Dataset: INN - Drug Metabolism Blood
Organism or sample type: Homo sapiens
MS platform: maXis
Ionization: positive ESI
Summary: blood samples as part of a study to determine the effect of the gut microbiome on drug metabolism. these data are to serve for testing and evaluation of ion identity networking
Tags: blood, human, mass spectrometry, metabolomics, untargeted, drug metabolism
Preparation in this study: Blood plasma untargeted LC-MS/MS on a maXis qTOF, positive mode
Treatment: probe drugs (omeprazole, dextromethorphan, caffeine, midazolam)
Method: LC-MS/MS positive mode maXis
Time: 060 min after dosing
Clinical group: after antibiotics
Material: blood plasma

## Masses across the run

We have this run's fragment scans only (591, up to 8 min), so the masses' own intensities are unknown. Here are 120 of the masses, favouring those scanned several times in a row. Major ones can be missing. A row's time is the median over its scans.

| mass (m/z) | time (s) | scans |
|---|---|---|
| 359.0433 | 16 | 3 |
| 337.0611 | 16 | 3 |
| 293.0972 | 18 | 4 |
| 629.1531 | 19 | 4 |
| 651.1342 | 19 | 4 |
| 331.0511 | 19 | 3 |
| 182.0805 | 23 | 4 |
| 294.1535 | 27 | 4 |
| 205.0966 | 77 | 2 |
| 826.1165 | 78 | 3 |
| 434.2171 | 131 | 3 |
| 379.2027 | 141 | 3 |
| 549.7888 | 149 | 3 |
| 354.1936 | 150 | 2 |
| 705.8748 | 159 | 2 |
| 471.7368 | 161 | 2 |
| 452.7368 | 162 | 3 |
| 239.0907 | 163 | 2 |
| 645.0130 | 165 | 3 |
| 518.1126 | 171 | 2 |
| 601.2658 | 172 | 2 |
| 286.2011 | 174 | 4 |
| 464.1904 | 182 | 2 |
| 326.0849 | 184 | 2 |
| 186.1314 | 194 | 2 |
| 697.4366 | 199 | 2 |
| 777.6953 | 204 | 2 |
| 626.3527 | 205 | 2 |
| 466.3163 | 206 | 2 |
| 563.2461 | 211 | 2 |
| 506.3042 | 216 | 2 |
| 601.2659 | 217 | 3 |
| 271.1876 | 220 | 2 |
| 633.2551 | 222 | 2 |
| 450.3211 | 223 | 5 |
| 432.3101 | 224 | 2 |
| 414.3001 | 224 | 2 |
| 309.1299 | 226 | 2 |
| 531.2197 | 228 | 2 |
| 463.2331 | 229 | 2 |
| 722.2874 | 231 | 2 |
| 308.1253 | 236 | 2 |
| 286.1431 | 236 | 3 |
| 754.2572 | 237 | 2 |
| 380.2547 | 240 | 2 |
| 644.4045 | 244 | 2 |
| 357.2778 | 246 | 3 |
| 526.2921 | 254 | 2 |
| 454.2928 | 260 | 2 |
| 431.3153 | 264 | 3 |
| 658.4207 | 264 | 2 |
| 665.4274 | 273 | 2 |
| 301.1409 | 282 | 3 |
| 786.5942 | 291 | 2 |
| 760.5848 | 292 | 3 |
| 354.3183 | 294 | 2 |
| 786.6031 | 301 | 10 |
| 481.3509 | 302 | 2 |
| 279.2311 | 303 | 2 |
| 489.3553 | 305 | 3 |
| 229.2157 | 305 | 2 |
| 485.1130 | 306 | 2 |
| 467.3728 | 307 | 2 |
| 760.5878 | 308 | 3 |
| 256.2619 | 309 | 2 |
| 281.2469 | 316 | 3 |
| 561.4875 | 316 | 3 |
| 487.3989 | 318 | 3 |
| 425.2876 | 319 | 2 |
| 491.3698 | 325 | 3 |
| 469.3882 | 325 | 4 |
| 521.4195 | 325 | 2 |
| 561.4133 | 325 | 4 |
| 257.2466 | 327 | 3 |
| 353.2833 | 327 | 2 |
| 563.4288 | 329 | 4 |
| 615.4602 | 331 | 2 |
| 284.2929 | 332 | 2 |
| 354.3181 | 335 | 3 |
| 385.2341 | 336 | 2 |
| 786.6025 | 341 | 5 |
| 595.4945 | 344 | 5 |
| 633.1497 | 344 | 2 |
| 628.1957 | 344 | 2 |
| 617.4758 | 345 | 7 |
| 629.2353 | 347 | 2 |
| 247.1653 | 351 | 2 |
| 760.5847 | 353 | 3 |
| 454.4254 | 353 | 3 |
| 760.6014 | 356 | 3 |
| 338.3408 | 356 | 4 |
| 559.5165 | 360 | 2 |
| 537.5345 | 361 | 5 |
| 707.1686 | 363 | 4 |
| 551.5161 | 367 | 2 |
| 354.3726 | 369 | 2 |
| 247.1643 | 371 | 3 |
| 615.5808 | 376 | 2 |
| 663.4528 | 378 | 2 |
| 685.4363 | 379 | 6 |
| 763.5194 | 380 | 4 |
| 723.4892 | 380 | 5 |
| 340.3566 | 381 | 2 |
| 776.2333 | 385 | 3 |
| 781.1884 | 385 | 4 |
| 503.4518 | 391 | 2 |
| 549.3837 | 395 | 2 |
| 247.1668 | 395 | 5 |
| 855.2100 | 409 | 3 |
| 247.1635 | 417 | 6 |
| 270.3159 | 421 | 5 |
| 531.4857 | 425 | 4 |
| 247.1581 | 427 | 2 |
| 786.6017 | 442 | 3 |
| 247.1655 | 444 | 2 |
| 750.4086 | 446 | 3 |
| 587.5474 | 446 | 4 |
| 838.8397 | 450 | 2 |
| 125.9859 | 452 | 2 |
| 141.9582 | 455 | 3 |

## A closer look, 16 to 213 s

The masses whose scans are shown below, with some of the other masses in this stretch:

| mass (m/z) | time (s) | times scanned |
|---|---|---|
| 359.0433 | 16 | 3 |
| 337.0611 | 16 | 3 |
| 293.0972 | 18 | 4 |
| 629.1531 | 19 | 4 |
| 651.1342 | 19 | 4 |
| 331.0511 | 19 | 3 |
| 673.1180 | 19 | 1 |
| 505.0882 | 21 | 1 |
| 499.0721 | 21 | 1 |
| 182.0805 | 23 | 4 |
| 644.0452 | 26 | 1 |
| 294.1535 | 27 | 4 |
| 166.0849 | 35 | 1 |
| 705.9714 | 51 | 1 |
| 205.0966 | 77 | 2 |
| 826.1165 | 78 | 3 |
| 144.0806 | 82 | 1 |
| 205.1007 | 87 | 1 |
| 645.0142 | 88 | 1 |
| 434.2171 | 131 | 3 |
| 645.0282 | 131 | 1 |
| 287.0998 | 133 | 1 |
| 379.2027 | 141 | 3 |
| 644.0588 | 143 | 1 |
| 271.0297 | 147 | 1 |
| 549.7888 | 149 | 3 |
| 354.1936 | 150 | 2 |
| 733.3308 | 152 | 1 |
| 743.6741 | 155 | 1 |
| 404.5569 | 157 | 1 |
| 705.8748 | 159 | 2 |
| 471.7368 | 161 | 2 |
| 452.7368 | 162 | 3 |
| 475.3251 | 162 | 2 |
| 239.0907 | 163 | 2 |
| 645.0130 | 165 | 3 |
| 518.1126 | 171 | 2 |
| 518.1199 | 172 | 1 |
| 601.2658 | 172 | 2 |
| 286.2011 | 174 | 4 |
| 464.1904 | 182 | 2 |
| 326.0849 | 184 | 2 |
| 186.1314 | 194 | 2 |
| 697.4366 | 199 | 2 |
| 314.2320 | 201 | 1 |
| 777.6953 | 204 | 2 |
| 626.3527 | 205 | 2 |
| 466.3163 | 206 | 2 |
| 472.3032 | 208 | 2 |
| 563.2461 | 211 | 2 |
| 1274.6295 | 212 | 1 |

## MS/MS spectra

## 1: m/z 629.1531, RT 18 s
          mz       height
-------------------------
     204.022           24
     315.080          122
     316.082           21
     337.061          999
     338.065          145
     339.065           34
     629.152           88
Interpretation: Ranked ion formulas (unconfirmed): C30H29O15+ 0.23. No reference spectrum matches.

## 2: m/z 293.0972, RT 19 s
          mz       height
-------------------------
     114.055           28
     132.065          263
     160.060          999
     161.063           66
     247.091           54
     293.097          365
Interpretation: Neutral formula C10H16N2O8 ([M+H]+); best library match EDTA, SMILES O=C(O)CN(CCN(CC(=O)O)CC(=O)O)CC(=O)O.
Peaks:
- 114.055: C5H8NO2+
- 132.065: C5H10NO3+
- 160.060: C6H10NO4+ (*CCN(CC(=O)O)CC(=O)O)
- 247.091: C9H15N2O6+ (CH2O2 lost)
- 293.097: precursor

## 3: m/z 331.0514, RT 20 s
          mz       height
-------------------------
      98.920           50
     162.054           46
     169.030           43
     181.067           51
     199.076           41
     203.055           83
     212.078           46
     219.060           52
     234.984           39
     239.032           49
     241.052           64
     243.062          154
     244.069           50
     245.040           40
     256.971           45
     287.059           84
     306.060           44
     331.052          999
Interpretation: Comes out with scan 2, and together they fit one molecule, C10H16N2O8, as [M+H]+ there and [M+K]+ here. Going by this scan only: Mass differences fit CO2 to 287.059. No confident formula. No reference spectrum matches.

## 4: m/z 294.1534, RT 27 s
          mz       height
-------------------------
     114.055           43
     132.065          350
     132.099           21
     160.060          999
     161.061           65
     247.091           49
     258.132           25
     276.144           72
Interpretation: Likely formula C12H23NO7 ([M+H]+, ion C12H24NO7+). Likely class: Carboxylic acids and derivatives.
Peaks:
- 114.055: C5H8NO2+
- 132.065: C5H10NO3+
- 160.060: C6H10NO4+
- 276.144: C12H22NO6+ (H2O lost)

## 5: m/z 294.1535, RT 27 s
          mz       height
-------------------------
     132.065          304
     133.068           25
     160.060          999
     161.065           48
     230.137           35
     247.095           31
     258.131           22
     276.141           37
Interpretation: Likely formula C12H23NO7 ([M+H]+, ion C12H24NO7+). Likely class: Carboxylic acids and derivatives.
Peaks:
- 132.065: C5H10NO3+
- 160.060: C6H10NO4+

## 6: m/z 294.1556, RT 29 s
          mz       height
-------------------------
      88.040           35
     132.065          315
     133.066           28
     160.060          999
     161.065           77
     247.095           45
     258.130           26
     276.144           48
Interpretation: Likely formula C12H23NO7 ([M+H]+, ion C12H24NO7+). Likely class: Carboxylic acids and derivatives.
Peaks:
- 132.065: C5H10NO3+
- 160.060: C6H10NO4+
- 276.144: C12H22NO6+ (H2O lost)

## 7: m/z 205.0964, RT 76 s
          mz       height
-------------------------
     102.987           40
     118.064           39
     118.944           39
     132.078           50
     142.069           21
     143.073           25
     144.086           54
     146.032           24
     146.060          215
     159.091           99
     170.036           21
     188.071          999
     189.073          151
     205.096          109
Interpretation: Likely Tryptophan, NC(Cc1c[nH]c2ccccc12)C(=O)O (C11H12N2O2, [M+H]+). Likely class: Indoles and derivatives.
Candidates for C11H12N2O2 [M+H]+, with the chance of each:
- Tryptophan, NC(Cc1c[nH]c2ccccc12)C(=O)O (82%)
- none of these (18%)
Peaks:
- 146.060: C9H8NO+ (C2H5NO lost)
- 159.091: C10H11N2+ tryptophan immonium
- 188.071: C11H10NO2+ (NH3 lost)
- 205.096: precursor

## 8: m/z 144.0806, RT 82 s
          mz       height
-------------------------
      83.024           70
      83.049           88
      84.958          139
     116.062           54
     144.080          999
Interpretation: Ion formula probably C10H10N+. A better scan would help confirm this.

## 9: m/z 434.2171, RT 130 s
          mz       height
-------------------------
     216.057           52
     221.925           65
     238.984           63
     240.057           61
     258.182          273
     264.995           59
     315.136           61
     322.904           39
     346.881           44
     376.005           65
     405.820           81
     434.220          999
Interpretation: Ion formula probably C23H32NO7+.

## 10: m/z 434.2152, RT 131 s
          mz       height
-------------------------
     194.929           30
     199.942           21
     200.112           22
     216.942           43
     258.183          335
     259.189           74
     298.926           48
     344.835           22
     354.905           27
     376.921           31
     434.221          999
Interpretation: The ion is C23H32NO7+. Likely class: Morphinans. A better scan would help confirm this.

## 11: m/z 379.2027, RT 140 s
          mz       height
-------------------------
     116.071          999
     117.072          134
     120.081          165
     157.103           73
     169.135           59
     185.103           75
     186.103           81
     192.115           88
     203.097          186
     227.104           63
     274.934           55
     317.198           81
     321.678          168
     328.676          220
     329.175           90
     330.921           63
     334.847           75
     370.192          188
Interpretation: Ranked ion formulas (unconfirmed): C23H27N2O3+ 0.73. The first would be C23H26N2O3 as [M+H]+. Under C23H27N2O3+: peaks explained: 227.104 C15H15O2+, 169.135 C9H17N2O+, 157.103 C12H13+, 120.081 C8H10N+, 116.071 C5H10NO2+. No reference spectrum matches.

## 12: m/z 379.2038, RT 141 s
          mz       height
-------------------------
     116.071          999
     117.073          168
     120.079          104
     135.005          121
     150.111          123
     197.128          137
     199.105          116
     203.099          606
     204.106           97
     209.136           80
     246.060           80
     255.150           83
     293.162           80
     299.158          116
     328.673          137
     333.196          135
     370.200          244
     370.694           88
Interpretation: Mass differences fit CH2O2 to 333.196. Small ions: 150.111 C6H16NO3+, 116.071 C5H10NO2+. Ranked ion formulas (unconfirmed): C20H31N2O3S+ 0.27. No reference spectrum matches.

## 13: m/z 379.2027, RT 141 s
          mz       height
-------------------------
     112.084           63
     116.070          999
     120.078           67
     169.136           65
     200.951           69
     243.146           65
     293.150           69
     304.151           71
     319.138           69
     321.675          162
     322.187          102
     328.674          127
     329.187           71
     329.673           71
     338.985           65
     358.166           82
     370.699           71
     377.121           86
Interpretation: Ion formula probably C23H27N2O3+.
Peaks:
- 116.070: C5H10NO2+
- 329.187: C19H25N2O3+ (C4H2 lost)

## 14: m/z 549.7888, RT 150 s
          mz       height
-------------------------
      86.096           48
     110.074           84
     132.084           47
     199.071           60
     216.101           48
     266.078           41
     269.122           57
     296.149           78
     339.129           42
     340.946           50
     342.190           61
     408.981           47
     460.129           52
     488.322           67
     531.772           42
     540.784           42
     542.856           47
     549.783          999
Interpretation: Small ions: 86.096 C5H12N+. No confident formula. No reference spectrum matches.

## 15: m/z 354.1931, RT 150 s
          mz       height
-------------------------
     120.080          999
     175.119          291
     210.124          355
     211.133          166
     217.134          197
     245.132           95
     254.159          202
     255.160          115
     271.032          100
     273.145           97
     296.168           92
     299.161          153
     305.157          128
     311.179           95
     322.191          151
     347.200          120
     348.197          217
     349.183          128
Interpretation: No confident formula. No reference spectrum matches.

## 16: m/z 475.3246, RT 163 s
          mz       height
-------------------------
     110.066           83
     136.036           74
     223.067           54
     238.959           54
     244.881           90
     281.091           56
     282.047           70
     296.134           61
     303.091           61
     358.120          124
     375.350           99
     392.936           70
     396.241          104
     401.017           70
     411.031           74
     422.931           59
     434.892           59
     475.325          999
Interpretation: Ion formula probably C24H44N4NaO4+. Another ion of the same compound would help confirm this.

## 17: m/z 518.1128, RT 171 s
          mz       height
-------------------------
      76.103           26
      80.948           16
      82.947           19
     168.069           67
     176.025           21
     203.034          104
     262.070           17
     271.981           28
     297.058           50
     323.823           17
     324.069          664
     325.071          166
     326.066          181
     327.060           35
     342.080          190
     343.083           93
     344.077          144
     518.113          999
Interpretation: [M+H]+ of C24H21ClFN3O7; a weak lead is 1-hydroxymidazolam beta-glucuronide, O=C(O)C1OC(OCc2ncc3n2-c2ccc(Cl)cc2C(c2ccccc2F)=NC3)C(O)C(O)C1O or something close to it. Likely class: Benzodiazepines.
Peaks:
- 168.069: C5H12ClFN3+
- 342.080: C18H14ClFN3O+
- 518.113: precursor

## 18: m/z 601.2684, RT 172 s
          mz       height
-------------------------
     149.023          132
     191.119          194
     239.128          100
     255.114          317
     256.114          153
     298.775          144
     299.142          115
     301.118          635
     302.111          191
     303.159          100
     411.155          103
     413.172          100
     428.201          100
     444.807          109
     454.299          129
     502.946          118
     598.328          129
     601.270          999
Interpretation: Likely formula C33H36N4O7 ([M+H]+, ion C33H37N4O7+). Likely class: Tetrapyrroles and derivatives. A better scan would help confirm this.
Peaks:
- 149.023: C8H5O3+
- 191.119: C11H15N2O+
- 601.270: precursor

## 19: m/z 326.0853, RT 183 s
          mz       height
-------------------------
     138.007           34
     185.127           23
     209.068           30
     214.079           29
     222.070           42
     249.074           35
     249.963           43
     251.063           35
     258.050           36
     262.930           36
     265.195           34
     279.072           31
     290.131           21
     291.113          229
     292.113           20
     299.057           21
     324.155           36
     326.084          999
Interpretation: The ion is C18H14ClFN3+.

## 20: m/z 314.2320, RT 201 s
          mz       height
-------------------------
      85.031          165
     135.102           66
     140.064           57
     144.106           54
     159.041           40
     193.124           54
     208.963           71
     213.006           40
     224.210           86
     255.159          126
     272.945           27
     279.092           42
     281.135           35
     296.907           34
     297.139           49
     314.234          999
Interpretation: The ion is C17H32NO4+. A better scan would help confirm this.

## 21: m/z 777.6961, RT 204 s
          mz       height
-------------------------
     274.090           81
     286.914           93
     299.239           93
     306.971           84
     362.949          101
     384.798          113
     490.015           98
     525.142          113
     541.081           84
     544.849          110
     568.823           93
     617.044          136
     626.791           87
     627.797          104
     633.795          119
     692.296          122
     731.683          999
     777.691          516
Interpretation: Ion formula probably C47H94NaO6+. A better scan would help confirm this.
Peaks:
- 299.239: C21H31O+
- 731.683: C46H92NaO4+ (CH2O2 lost)
- 777.691: precursor

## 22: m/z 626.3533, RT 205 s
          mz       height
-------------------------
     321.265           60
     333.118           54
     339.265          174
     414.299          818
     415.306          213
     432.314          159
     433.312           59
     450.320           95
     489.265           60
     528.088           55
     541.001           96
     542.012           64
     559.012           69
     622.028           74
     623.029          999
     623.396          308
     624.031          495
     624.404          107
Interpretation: Ion formula probably C32H52NO11+. A better scan would help confirm this. Much of the strong signal is not assigned to this ion.

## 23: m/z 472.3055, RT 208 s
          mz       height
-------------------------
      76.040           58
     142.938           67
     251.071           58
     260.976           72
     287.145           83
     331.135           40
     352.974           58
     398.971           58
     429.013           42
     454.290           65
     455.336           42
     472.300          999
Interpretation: The ion is C26H43NNaO5+. Another ion of the same compound would help confirm this.

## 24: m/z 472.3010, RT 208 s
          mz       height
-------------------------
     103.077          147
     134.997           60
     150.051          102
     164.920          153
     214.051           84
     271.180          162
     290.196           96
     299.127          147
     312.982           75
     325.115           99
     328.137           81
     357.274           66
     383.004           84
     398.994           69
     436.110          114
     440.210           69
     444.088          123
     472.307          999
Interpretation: Ion formula probably C26H43NNaO5+. Another ion of the same compound would help confirm this.

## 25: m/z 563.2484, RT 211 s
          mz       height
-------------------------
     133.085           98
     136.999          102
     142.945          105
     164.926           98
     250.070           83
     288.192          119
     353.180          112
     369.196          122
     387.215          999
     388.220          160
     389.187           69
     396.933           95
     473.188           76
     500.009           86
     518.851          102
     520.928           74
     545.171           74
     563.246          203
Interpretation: The ion is C27H40NaO11+. A better scan would help confirm this.
Peaks:
- 133.085: C6H13O3+
- 353.180: C15H29O9+
- 387.215: C21H32NaO5+
- 563.246: precursor

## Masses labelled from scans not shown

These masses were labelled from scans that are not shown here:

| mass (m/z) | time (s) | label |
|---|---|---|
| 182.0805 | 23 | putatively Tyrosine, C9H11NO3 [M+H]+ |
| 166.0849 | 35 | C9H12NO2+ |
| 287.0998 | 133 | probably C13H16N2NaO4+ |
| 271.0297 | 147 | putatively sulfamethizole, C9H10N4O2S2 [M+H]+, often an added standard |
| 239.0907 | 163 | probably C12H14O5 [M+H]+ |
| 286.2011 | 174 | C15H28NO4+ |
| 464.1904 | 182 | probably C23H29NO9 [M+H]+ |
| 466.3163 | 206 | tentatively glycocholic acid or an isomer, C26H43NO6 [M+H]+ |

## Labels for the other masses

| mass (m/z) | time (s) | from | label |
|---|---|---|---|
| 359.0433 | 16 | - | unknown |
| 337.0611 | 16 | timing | probably [M+2Na-H]+ of the molecule that gives 293.0972 (putatively EDTA), usually a lab contaminant |
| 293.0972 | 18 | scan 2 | putatively EDTA, C10H16N2O8 [M+H]+, usually a lab contaminant |
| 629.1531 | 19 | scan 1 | unknown |
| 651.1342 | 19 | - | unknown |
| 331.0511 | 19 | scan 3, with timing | probably [M+K]+ of the molecule that gives 293.0972 (putatively EDTA), usually a lab contaminant |
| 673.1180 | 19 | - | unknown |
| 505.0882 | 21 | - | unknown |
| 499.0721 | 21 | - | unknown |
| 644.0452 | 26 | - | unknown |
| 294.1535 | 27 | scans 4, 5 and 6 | probably C12H23NO7 [M+H]+ |
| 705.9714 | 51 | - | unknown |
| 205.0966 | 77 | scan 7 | likely Tryptophan, C11H12N2O2 [M+H]+ |
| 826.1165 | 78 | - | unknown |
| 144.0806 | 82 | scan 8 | tentatively C10H10N+ |
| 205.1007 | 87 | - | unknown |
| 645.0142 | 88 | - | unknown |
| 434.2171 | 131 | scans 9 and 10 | tentatively C23H32NO7+ |
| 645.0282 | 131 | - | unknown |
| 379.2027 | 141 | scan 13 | tentatively C23H27N2O3+ |
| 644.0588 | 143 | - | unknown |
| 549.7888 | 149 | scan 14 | unknown |
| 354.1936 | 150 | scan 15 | unknown |
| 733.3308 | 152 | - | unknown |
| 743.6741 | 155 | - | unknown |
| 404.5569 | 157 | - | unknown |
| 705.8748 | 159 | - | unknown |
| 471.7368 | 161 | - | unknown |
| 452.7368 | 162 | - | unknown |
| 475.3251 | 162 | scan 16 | tentatively C24H44N4NaO4+ |
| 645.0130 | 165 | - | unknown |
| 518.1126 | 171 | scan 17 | tentatively 1-hydroxymidazolam beta-glucuronide or an isomer, C24H21ClFN3O7 [M+H]+ |
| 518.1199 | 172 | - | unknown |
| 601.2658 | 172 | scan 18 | probably C33H36N4O7 [M+H]+ |
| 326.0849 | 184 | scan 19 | probably C18H14ClFN3+ |
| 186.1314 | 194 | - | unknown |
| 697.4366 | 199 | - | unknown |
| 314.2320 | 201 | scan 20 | probably C17H32NO4+ |
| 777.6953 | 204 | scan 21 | tentatively C47H94NaO6+ |
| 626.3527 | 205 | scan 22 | tentatively C32H52NO11+ (the spectrum may be mixed) |
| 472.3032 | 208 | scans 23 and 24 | probably C26H43NNaO5+ |
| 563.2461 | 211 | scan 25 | probably C27H40NaO11+ |
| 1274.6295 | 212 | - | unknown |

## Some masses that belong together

- At 18 s, 3 masses probably come from one molecule, putatively EDTA (C10H16N2O8), usually a lab contaminant: 293.0972 [M+H]+, 331.0511 [M+K]+ and 337.0611 [M+2Na-H]+.